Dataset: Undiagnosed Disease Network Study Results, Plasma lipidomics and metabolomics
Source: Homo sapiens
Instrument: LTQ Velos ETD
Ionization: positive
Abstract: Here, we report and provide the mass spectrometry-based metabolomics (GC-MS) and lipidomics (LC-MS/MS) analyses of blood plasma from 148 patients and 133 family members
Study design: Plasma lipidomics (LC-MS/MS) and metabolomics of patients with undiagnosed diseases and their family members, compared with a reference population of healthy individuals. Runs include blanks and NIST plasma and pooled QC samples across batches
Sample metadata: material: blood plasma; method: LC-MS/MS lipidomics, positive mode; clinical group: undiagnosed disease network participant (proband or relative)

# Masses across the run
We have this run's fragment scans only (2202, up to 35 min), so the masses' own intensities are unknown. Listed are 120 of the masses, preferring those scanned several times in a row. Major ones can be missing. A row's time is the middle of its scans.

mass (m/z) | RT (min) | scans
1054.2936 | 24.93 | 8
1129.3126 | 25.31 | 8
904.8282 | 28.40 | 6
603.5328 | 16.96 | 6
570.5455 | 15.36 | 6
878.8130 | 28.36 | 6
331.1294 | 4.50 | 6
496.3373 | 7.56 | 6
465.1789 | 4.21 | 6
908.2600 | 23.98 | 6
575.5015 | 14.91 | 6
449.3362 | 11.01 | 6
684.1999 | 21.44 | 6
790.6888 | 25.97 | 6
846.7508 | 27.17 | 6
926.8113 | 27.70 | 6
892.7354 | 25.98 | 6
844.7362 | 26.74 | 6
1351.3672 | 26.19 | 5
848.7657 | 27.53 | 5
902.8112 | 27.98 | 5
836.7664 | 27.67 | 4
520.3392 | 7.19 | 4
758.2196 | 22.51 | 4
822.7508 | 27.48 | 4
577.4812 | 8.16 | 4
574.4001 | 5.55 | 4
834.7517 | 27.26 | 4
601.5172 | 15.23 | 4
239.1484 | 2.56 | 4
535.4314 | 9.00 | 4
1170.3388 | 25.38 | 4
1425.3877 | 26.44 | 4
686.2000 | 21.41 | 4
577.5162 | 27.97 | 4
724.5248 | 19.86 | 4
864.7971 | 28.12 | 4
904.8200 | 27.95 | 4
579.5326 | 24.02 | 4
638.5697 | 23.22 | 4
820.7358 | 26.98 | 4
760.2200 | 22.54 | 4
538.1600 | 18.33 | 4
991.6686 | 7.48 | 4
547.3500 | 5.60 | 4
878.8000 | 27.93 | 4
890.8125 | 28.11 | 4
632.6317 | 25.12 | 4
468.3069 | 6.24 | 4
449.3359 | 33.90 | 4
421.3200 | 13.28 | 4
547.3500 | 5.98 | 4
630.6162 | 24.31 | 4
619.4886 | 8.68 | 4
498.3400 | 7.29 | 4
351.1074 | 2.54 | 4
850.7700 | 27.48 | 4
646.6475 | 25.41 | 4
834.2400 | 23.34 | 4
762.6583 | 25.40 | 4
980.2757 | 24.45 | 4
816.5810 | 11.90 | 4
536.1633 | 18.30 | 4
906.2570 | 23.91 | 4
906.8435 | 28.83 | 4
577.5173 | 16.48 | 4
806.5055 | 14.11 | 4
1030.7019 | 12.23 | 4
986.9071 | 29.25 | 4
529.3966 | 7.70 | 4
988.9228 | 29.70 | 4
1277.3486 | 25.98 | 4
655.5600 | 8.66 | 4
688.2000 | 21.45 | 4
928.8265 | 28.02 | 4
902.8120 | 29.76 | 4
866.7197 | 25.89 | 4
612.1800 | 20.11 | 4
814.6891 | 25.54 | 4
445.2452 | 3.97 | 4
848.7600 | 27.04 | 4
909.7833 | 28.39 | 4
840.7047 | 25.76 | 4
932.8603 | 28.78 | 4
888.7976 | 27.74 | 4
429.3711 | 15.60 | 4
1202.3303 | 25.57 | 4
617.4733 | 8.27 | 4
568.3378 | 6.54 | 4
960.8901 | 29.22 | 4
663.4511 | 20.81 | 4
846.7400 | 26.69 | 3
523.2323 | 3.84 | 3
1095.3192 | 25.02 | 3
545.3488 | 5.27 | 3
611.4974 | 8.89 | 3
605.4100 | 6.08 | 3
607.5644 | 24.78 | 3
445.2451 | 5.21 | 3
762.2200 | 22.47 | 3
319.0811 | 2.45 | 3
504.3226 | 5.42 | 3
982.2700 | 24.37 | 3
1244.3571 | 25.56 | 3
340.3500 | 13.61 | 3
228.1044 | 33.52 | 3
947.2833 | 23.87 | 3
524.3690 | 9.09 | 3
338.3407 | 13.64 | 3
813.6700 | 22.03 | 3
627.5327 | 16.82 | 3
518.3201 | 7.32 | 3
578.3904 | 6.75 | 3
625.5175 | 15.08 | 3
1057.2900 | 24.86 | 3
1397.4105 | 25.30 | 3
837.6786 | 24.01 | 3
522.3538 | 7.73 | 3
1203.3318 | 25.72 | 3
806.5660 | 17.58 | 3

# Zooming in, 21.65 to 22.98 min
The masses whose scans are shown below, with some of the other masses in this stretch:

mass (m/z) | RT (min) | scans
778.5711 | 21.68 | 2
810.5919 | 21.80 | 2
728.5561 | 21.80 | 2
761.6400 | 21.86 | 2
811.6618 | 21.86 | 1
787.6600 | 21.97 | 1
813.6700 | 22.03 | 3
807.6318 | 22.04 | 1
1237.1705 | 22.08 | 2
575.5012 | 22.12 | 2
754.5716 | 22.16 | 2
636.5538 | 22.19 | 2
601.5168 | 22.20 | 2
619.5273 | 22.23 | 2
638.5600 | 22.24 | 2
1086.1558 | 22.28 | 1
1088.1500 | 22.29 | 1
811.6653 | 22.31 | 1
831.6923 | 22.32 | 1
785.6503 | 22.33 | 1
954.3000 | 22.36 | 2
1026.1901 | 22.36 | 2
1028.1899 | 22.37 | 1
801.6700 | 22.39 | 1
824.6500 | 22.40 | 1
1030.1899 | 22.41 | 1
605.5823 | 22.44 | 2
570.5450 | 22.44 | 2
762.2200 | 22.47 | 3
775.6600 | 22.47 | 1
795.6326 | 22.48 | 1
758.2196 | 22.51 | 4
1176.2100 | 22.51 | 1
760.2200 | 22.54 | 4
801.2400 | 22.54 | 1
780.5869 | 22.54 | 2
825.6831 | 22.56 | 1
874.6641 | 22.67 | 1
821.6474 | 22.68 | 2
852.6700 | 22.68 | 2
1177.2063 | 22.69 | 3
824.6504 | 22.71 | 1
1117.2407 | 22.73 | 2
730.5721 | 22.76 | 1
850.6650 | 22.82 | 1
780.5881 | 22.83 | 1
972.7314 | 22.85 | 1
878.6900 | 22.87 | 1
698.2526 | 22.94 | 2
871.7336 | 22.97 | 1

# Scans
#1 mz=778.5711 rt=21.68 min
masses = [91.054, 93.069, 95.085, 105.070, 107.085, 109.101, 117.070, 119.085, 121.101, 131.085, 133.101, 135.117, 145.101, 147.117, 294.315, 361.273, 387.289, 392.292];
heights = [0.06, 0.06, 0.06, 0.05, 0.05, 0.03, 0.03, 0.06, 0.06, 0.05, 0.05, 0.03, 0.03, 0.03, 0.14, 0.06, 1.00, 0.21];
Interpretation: Composition C45H81NO7P+; not identified further. Class: Glycerophospholipids.
Peak assignments: m/z 91.054 C7H7+ | m/z 93.069 C7H9+ | m/z 95.085 C7H11+ | m/z 105.070 C8H9+ | m/z 107.085 C8H11+ | m/z 119.085 C9H11+ | m/z 121.101 C9H13+ | m/z 131.085 C10H11+ | m/z 133.101 C10H13+ | m/z 294.315 C20H40N+ | m/z 361.273 C23H37O3+ | m/z 387.289 C25H39O3+ | m/z 392.292 C20H43NO4P+

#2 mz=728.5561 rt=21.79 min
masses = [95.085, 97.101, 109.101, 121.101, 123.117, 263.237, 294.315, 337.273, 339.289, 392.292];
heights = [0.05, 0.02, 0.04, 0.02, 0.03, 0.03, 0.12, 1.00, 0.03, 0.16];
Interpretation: Composition C41H79NO7P+; not identified further. Class: Glycerophospholipids.
Peak assignments: m/z 95.085 C7H11+ | m/z 294.315 C20H40N+ | m/z 337.273 C21H37O3+

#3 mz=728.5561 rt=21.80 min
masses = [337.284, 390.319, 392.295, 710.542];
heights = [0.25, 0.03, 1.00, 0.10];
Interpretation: Composition C41H79NO7P+; not identified further. Class: Glycerophospholipids.
Peak assignments: m/z 392.295 C27H38NO+

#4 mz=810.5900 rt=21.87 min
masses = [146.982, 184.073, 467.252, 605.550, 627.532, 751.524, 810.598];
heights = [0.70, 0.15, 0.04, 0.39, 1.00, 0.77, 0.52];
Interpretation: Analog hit: PC 34:1 | [M+Na]+ | delta +28.0313 | +C2H4. So [M+Na]+ of C44H86NO8P. Likely change: C2H4 more (chain two carbons longer, or two methyls). Treat the relationship as a lead only.
Peak assignments: m/z 146.982 C2H5NaO4P+ | m/z 467.252 C23H41NaO6P+ | m/z 810.598 C44H86NNaO8P+ (precursor)

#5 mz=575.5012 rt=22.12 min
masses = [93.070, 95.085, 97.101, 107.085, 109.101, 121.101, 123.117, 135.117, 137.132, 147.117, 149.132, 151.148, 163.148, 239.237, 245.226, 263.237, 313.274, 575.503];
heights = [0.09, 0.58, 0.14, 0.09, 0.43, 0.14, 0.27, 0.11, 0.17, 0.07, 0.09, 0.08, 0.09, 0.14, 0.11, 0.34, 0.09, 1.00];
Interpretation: Composition C37H67O4+; not identified further. Class: Glycerolipids.
Peak assignments: m/z 93.070 C7H9+ | m/z 95.085 C7H11+ | m/z 97.101 C7H13+ | m/z 107.085 C8H11+ | m/z 109.101 C8H13+ | m/z 121.101 C9H13+ | m/z 123.117 C9H15+ | m/z 135.117 C10H15+ | m/z 137.132 C10H17+ | m/z 147.117 C11H15+ | m/z 149.132 C11H17+ | m/z 151.148 C11H19+ | m/z 163.148 C12H19+ | m/z 239.237 C16H31O+ | m/z 245.226 C18H29+ | m/z 263.237 C18H31O+ | m/z 313.274 C19H37O3+ | m/z 575.503 C37H67O4+ (precursor)

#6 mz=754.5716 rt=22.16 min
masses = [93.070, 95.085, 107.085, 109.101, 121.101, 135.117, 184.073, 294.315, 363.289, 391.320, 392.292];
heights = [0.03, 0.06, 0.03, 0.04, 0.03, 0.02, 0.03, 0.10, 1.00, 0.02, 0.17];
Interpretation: Composition C43H81NO7P+; not identified further. Class: Glycerophospholipids.
Peak assignments: m/z 95.085 C7H11+ | m/z 294.315 C20H40N+ | m/z 363.289 C23H39O3+

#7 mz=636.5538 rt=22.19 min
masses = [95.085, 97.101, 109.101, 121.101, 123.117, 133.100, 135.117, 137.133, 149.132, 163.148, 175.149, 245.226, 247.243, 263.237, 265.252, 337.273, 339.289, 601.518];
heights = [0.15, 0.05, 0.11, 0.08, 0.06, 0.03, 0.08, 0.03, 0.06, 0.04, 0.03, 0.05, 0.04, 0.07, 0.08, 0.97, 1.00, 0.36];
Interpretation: DG 18:1_18:2, C39H70O5, [M+NH4]+; diacylglycerol by its class-specific fragments. Double-bond positions are not determined.
Peak assignments: m/z 95.085 C7H11+ | m/z 97.101 C7H13+ | m/z 109.101 C8H13+ | m/z 121.101 C9H13+ | m/z 123.117 C9H15+ | m/z 135.117 C10H15+ | m/z 149.132 C11H17+ | m/z 245.226 C18H29+ | m/z 263.237 C18H31O+ | m/z 265.252 C18H33O+ | m/z 337.273 C21H37O3+ | m/z 339.289 C21H39O3+ | m/z 601.518 C39H69O4+

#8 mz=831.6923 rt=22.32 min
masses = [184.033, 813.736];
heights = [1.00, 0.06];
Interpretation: Best ion formula, uncertain: C47H96N2O7P+. This scan alone may not settle the call.

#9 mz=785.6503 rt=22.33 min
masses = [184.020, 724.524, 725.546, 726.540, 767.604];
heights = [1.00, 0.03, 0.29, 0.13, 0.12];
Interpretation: Best ion formula, uncertain: C45H90N2O6P+.

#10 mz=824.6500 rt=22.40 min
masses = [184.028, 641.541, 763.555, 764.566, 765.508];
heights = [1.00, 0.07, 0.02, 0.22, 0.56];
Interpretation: Composition C48H91NO7P+; not identified further. Class: Glycerophospholipids. This scan alone may not settle the call.
Peak assignments: m/z 184.028 C8H9O3P+• | m/z 764.566 C45H81O7P+•

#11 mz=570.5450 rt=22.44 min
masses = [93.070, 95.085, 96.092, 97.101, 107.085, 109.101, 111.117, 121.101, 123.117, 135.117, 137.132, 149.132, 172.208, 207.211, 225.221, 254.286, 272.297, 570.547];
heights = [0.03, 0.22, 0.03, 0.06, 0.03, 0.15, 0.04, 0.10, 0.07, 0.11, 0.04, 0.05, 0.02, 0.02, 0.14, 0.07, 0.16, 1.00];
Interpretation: By mass alone: 149.132 C11H17+, 137.132 C10H17+, 135.117 C10H15+, 123.117 C9H15+, 121.101 C9H13+, 111.117 C8H15+, 109.101 C8H13+, 107.085 C8H11+, 97.101 C7H13+, 95.085 C7H11+, 93.070 C7H9+.

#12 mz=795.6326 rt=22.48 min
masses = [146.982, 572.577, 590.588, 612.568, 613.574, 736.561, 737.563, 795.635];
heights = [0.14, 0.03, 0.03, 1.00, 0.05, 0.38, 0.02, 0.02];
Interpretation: C44H89N2NaO6P+; most likely C44H89N2O6P as [M+Na]+. No structure assigned. Class: Sphingolipids.
Peak assignments: m/z 146.982 C2H5NaO4P+ | m/z 736.561 C41H80NNaO6P+ | m/z 795.635 C44H89N2NaO6P+ (precursor)

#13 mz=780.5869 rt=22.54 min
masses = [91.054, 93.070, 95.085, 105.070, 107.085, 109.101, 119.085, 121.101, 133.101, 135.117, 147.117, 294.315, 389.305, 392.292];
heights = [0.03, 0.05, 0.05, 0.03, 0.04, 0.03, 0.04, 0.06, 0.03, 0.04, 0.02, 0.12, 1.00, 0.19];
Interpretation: Composition C45H83NO7P+; not identified further. Class: Glycerophospholipids.
Peak assignments: m/z 93.070 C7H9+ | m/z 95.085 C7H11+ | m/z 119.085 C9H11+ | m/z 121.101 C9H13+ | m/z 294.315 C20H40N+ | m/z 389.305 C25H41O3+

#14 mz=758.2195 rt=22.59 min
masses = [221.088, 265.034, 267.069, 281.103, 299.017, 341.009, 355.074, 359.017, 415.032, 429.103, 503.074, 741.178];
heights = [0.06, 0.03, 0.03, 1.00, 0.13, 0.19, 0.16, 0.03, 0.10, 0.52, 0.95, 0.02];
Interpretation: Likely siloxane background ion. This scan alone may not settle the call.

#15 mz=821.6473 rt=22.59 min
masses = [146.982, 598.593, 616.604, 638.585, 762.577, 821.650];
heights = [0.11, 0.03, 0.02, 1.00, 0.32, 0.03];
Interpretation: C46H91N2NaO6P+; most likely C46H91N2O6P as [M+Na]+. No structure assigned. Class: Sphingolipids.
Peak assignments: m/z 146.982 C2H5NaO4P+ | m/z 762.577 C43H82NNaO6P+ | m/z 821.650 C46H91N2NaO6P+ (precursor)

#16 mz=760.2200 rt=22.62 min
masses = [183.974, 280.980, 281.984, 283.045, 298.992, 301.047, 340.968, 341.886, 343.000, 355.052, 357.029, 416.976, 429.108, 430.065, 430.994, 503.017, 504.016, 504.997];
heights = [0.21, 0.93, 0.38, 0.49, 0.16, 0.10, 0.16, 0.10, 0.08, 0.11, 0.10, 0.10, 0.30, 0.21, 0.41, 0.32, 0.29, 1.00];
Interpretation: Likely siloxane background ion. This scan alone may not settle the call.

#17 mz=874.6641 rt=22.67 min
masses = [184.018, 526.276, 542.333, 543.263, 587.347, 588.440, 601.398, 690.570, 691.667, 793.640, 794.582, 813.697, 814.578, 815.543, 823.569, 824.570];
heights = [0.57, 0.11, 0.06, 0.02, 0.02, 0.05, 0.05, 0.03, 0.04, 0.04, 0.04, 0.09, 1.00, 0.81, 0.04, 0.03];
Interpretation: Composition C52H93NO7P+; not identified further. This scan alone may not settle the call. Some main peaks are unassigned, so the spectrum may be mixed.

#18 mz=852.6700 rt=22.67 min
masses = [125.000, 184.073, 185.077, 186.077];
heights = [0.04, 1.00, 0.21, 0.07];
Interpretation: Best ion formula, uncertain: C50H93NO7P+. What was isolated is the M+2 isotope of that ion.

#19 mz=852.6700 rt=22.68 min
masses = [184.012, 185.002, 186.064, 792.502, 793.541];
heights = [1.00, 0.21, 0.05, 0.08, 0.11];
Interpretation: Best ion formula, uncertain: C50H93NO7P+. What was isolated is the M+2 isotope of that ion.

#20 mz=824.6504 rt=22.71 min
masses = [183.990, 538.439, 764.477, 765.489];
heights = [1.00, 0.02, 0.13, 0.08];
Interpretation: Best ion formula, uncertain: C48H91NO7P+. This scan alone may not settle the call. Some main peaks are unassigned, so the spectrum may be mixed.

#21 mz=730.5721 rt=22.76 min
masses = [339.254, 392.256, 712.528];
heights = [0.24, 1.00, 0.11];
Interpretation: Best ion formula, uncertain: C41H81NO7P+.
Peak assignments: m/z 339.254 C20H35O4+

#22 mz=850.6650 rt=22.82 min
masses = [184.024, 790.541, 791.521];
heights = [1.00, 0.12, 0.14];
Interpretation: Best ion formula, uncertain: C50H93NO7P+. This scan alone may not settle the call.

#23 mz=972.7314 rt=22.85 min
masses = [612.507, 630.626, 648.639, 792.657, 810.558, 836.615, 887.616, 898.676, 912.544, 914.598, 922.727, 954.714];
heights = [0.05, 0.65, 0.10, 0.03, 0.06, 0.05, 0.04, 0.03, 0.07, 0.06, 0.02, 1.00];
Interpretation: Best ion formula, uncertain: C54H102NO13+. This scan alone may not settle the call.

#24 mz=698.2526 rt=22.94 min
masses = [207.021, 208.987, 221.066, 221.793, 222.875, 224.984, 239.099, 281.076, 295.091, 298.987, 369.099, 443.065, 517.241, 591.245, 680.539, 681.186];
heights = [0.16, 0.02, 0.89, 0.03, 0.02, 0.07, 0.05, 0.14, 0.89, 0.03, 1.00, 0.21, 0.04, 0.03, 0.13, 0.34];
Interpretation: Likely siloxane background ion. This scan alone may not settle the call.

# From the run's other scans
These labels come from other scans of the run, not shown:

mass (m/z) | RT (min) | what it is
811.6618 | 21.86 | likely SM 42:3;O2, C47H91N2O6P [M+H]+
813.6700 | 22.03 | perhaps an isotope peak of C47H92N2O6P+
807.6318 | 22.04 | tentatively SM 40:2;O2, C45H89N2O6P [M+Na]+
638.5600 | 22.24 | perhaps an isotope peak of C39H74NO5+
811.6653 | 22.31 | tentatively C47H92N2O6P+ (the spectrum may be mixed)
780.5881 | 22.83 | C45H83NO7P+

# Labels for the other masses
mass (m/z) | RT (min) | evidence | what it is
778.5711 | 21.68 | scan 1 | C45H81NO7P+
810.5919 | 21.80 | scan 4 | probably C44H86NO8P [M+Na]+
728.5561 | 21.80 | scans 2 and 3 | C41H79NO7P+
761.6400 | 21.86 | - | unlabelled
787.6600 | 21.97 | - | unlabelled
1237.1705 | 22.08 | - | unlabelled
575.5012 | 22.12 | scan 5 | C37H67O4+
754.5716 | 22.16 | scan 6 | C43H81NO7P+
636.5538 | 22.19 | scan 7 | DG 18:1_18:2, C39H70O5 [M+NH4]+
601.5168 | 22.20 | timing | probably [M+H-H2O]+ of the molecule that gives 636.5538 (DG 18:1_18:2)
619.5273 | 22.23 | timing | probably [M+H]+ of the molecule that gives 636.5538 (DG 18:1_18:2)
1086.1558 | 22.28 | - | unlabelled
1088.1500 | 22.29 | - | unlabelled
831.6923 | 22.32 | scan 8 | tentatively C47H96N2O7P+
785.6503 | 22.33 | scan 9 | tentatively C45H90N2O6P+
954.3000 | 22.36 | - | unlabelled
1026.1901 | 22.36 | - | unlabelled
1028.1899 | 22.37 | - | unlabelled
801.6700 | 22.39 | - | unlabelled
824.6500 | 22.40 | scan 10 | probably C48H91NO7P+
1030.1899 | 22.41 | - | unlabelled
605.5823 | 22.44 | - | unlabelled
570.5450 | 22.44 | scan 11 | unlabelled
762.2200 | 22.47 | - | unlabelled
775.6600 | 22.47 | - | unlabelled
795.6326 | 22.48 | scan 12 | probably C44H89N2O6P [M+Na]+
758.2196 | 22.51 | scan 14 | probably a siloxane background ion
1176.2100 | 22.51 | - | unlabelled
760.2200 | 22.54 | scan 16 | probably a siloxane background ion
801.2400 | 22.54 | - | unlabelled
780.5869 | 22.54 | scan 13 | C45H83NO7P+
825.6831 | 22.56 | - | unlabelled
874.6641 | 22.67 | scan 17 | probably C52H93NO7P+ (the spectrum may be mixed)
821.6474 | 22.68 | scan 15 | probably C46H91N2O6P [M+Na]+
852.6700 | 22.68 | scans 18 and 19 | perhaps an isotope peak of C50H93NO7P+
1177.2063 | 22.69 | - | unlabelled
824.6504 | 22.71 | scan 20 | tentatively C48H91NO7P+ (the spectrum may be mixed)
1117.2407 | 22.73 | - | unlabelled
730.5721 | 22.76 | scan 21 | tentatively C41H81NO7P+
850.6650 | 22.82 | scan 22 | tentatively C50H93NO7P+
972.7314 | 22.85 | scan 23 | tentatively C54H102NO13+
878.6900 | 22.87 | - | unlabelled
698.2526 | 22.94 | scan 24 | probably a siloxane background ion
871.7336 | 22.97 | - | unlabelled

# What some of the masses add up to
- At 22.19 min, 3 masses probably come from one molecule, DG 18:1_18:2 (C39H70O5): 636.5538 [M+NH4]+, 619.5273 [M+H]+ and 601.5168 [M+H-H2O]+.